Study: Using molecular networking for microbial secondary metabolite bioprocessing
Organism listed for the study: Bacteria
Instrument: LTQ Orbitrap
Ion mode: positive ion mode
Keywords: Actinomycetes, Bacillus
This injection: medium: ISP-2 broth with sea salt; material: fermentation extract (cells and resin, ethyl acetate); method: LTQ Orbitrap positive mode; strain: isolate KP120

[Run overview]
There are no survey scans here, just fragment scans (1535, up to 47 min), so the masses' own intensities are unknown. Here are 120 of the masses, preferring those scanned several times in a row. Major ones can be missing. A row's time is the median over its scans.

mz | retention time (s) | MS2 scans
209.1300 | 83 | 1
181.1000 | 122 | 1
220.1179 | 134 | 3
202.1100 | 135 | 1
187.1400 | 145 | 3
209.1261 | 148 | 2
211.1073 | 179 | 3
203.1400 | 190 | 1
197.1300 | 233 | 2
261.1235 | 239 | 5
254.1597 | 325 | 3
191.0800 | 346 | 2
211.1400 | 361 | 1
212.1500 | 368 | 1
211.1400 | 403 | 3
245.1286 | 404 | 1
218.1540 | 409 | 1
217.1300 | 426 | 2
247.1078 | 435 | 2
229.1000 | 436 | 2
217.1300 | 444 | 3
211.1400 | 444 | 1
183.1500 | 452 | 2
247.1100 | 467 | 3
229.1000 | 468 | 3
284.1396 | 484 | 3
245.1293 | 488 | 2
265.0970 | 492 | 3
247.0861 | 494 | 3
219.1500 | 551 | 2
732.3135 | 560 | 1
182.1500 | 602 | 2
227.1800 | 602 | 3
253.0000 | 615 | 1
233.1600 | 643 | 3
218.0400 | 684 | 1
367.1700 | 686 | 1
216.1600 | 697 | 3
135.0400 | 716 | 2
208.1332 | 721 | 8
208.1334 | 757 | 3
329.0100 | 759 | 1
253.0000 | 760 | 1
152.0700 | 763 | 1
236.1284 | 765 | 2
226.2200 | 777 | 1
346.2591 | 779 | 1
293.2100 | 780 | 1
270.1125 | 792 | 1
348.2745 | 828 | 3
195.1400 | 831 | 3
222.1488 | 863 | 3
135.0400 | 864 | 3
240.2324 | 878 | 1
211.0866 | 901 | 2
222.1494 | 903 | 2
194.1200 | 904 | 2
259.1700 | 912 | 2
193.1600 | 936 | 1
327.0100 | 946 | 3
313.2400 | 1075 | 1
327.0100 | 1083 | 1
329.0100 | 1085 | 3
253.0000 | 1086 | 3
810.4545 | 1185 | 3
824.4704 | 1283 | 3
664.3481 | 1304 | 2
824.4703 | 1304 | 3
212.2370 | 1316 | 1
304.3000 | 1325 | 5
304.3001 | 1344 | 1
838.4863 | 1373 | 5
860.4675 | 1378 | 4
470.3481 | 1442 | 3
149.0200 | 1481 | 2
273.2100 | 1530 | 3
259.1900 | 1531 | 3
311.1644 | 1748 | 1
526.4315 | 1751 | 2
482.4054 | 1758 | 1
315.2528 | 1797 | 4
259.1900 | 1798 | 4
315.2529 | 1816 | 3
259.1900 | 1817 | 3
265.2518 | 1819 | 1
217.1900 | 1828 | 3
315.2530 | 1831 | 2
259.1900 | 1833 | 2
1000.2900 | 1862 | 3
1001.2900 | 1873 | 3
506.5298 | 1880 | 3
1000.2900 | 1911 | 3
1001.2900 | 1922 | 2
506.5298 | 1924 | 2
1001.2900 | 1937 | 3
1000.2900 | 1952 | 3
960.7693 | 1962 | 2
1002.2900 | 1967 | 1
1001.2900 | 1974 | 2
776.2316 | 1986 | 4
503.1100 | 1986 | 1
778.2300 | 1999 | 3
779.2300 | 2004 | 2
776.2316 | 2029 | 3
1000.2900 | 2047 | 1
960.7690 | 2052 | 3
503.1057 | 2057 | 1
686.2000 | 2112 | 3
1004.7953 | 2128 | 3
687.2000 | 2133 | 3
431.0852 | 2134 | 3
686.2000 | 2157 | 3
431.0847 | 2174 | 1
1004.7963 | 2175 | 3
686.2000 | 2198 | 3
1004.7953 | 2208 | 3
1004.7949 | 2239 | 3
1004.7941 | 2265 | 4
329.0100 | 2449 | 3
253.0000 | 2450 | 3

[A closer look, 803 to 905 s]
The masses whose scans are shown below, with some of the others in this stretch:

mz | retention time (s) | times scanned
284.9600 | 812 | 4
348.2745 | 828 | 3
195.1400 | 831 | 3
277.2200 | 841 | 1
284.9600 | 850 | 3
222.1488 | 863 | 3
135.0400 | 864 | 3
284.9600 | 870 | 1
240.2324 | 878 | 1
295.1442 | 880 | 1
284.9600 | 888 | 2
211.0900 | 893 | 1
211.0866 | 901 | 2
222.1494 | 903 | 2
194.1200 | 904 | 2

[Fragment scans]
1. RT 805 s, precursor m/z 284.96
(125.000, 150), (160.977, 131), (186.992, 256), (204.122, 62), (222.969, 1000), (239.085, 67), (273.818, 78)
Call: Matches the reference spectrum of Tris(2-chloroethyl) phosphate. Formula C6H12Cl3O4P, ion [M+H]+, structure O=P(OCCCl)(OCCCl)OCCCl. Belongs to Organic acids and derivatives > Organic phosphoric acids and derivatives.

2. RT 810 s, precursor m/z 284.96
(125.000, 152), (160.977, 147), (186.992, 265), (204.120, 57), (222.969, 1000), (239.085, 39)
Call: Level 2: Tris(2-chloroethyl) phosphate | C6H12Cl3O4P | [M+H]+ | O=P(OCCCl)(OCCCl)OCCCl. (Organic phosphoric acids and derivatives)

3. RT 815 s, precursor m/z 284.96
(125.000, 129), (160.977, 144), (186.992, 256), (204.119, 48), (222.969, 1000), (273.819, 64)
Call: Putatively Tris(2-chloroethyl) phosphate (C6H12Cl3O4P, [M+H]+): O=P(OCCCl)(OCCCl)OCCCl. (Organic phosphoric acids and derivatives)

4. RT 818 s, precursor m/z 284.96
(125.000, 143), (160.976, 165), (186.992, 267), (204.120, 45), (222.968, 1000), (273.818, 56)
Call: Tris(2-chloroethyl) phosphate, C6H12Cl3O4P, [M+H]+, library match (level 2). SMILES O=P(OCCCl)(OCCCl)OCCCl. (Organic acids and derivatives / Organic phosphoric acids and derivatives)

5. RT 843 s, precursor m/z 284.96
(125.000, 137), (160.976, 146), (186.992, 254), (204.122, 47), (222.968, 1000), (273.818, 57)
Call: Putatively Tris(2-chloroethyl) phosphate (C6H12Cl3O4P, [M+H]+): O=P(OCCCl)(OCCCl)OCCCl. Compound class: Organic acids and derivatives / Organic phosphoric acids and derivatives.

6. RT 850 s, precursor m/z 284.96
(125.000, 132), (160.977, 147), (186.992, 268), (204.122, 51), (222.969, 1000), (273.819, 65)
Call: Tris(2-chloroethyl) phosphate, C6H12Cl3O4P, [M+H]+, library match (level 2). SMILES O=P(OCCCl)(OCCCl)OCCCl. Compound class: Organic phosphoric acids and derivatives.

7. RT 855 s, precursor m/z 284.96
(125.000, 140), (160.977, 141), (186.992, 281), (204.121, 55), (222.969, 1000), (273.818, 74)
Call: Putatively Tris(2-chloroethyl) phosphate (C6H12Cl3O4P, [M+H]+): O=P(OCCCl)(OCCCl)OCCCl. Compound class: Organic acids and derivatives > Organic phosphoric acids and derivatives.

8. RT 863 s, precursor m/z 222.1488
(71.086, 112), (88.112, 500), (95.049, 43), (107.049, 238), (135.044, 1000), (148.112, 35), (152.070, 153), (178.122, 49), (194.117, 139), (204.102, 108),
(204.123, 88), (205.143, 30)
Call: [M+H]+ of C13H19NO2; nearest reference N(C(C)CCC)C(C(=O)O)c1ccccc1, or a close isomer.
Annotated peaks: 71.086 = C5H11+ loss of C8H9NO2; 88.112 = C5H14N+ loss of C8H6O2; 107.049 = C7H7O+ loss of C6H13NO; 135.044 = C8H7O2+ loss of C5H13N; 152.070 = C8H10NO2+ loss of C5H10

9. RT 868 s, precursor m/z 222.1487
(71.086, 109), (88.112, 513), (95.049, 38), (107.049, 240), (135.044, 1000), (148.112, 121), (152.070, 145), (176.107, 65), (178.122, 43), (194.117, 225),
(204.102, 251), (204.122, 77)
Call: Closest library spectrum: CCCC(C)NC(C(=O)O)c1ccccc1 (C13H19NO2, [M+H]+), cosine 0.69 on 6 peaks; too weak to name it. Fragments with one fitting formula: 152.070 C8H10NO2+, 148.112 C10H14N+, 107.049 C7H7O+, 88.112 C5H14N+, 71.086 C5H11+.

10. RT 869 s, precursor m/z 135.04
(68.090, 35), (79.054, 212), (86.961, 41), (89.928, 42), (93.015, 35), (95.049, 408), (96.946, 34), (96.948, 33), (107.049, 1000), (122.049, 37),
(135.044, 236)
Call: Fragments with one fitting formula: 95.049 C6H7O+, 79.054 C6H7+.

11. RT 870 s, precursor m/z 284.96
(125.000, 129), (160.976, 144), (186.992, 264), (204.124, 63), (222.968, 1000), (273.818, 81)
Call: [M+H]+ of Tris(2-chloroethyl) phosphate (C6H12Cl3O4P); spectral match. O=P(OCCCl)(OCCCl)OCCCl. Class: Organic acids and derivatives / Organic phosphoric acids and derivatives.

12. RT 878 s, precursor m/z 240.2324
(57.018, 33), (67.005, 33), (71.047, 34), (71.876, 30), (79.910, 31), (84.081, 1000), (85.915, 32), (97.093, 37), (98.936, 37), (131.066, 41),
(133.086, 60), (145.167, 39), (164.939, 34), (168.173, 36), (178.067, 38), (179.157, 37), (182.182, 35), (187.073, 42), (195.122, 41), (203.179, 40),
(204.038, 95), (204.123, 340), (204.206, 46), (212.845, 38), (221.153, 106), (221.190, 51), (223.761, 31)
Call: Fragments with one fitting formula: 84.081 C5H10N+. Possible markers: 84.081 (lysine or pipecolate immonium).

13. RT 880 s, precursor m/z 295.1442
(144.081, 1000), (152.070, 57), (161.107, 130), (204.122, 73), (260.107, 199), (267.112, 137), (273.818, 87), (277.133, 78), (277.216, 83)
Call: Fragments with one fitting formula: 161.107 C10H13N2+, 144.081 C10H10N+.

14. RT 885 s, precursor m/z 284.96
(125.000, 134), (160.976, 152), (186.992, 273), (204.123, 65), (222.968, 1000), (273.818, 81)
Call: Level 2: Tris(2-chloroethyl) phosphate | C6H12Cl3O4P | [M+H]+ | O=P(OCCCl)(OCCCl)OCCCl. Belongs to Organic acids and derivatives > Organic phosphoric acids and derivatives.

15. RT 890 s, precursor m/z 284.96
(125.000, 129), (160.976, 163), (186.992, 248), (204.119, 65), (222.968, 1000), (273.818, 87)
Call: [M+H]+, C6H12Cl3O4P, O=P(OCCCl)(OCCCl)OCCCl, Tris(2-chloroethyl) phosphate [level 2]. Belongs to Organic acids and derivatives / Organic phosphoric acids and derivatives.

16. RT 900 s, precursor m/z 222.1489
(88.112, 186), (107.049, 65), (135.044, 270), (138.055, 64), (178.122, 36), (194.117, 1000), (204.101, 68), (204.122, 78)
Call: Fragments with one fitting formula: 138.055 C7H8NO2+, 107.049 C7H7O+, 88.112 C5H14N+.

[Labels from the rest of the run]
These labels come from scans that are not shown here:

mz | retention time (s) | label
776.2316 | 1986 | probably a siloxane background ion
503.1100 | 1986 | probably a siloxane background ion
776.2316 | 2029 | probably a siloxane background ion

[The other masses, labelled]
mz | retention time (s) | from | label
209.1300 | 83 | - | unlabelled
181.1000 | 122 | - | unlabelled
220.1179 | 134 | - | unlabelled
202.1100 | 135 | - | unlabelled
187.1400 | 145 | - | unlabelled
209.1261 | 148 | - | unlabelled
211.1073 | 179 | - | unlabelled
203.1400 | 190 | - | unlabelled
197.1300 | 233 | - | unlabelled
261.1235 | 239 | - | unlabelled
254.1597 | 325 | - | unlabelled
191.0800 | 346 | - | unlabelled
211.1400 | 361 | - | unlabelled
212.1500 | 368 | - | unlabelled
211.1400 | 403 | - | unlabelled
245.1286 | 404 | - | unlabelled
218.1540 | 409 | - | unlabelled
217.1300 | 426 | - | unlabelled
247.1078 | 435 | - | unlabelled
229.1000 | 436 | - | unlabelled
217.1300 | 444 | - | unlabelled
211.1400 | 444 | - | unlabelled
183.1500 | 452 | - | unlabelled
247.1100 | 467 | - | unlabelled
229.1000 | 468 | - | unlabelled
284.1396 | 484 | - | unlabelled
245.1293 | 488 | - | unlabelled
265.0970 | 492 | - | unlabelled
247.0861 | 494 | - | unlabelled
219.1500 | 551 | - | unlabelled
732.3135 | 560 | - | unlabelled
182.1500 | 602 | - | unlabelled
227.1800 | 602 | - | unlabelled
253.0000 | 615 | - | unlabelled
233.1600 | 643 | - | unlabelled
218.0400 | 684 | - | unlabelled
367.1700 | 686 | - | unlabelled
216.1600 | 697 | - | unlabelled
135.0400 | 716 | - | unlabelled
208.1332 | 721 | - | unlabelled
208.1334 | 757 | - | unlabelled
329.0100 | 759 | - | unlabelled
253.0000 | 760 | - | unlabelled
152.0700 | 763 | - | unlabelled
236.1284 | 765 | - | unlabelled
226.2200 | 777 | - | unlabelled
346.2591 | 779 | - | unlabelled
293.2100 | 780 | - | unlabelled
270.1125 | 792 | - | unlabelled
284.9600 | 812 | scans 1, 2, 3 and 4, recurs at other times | putatively Tris(2-chloroethyl) phosphate, C6H12Cl3O4P [M+H]+, usually a lab contaminant (perhaps background, or a peak's tail)
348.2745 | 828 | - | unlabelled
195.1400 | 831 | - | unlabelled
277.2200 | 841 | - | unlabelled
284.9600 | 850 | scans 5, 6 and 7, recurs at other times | putatively Tris(2-chloroethyl) phosphate, C6H12Cl3O4P [M+H]+, usually a lab contaminant (perhaps background, or a peak's tail)
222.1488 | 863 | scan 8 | tentatively CCCC(C)NC(C(=O)O)c1ccccc1 or an isomer, C13H19NO2 [M+H]+
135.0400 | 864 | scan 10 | unlabelled
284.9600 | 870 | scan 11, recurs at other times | putatively Tris(2-chloroethyl) phosphate, C6H12Cl3O4P [M+H]+, usually a lab contaminant (perhaps background, or a peak's tail)
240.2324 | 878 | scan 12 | unlabelled
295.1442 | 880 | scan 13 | unlabelled
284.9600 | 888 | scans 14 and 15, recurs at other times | putatively Tris(2-chloroethyl) phosphate, C6H12Cl3O4P [M+H]+, usually a lab contaminant (perhaps background, or a peak's tail)
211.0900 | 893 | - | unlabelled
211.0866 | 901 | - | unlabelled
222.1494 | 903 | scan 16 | unlabelled
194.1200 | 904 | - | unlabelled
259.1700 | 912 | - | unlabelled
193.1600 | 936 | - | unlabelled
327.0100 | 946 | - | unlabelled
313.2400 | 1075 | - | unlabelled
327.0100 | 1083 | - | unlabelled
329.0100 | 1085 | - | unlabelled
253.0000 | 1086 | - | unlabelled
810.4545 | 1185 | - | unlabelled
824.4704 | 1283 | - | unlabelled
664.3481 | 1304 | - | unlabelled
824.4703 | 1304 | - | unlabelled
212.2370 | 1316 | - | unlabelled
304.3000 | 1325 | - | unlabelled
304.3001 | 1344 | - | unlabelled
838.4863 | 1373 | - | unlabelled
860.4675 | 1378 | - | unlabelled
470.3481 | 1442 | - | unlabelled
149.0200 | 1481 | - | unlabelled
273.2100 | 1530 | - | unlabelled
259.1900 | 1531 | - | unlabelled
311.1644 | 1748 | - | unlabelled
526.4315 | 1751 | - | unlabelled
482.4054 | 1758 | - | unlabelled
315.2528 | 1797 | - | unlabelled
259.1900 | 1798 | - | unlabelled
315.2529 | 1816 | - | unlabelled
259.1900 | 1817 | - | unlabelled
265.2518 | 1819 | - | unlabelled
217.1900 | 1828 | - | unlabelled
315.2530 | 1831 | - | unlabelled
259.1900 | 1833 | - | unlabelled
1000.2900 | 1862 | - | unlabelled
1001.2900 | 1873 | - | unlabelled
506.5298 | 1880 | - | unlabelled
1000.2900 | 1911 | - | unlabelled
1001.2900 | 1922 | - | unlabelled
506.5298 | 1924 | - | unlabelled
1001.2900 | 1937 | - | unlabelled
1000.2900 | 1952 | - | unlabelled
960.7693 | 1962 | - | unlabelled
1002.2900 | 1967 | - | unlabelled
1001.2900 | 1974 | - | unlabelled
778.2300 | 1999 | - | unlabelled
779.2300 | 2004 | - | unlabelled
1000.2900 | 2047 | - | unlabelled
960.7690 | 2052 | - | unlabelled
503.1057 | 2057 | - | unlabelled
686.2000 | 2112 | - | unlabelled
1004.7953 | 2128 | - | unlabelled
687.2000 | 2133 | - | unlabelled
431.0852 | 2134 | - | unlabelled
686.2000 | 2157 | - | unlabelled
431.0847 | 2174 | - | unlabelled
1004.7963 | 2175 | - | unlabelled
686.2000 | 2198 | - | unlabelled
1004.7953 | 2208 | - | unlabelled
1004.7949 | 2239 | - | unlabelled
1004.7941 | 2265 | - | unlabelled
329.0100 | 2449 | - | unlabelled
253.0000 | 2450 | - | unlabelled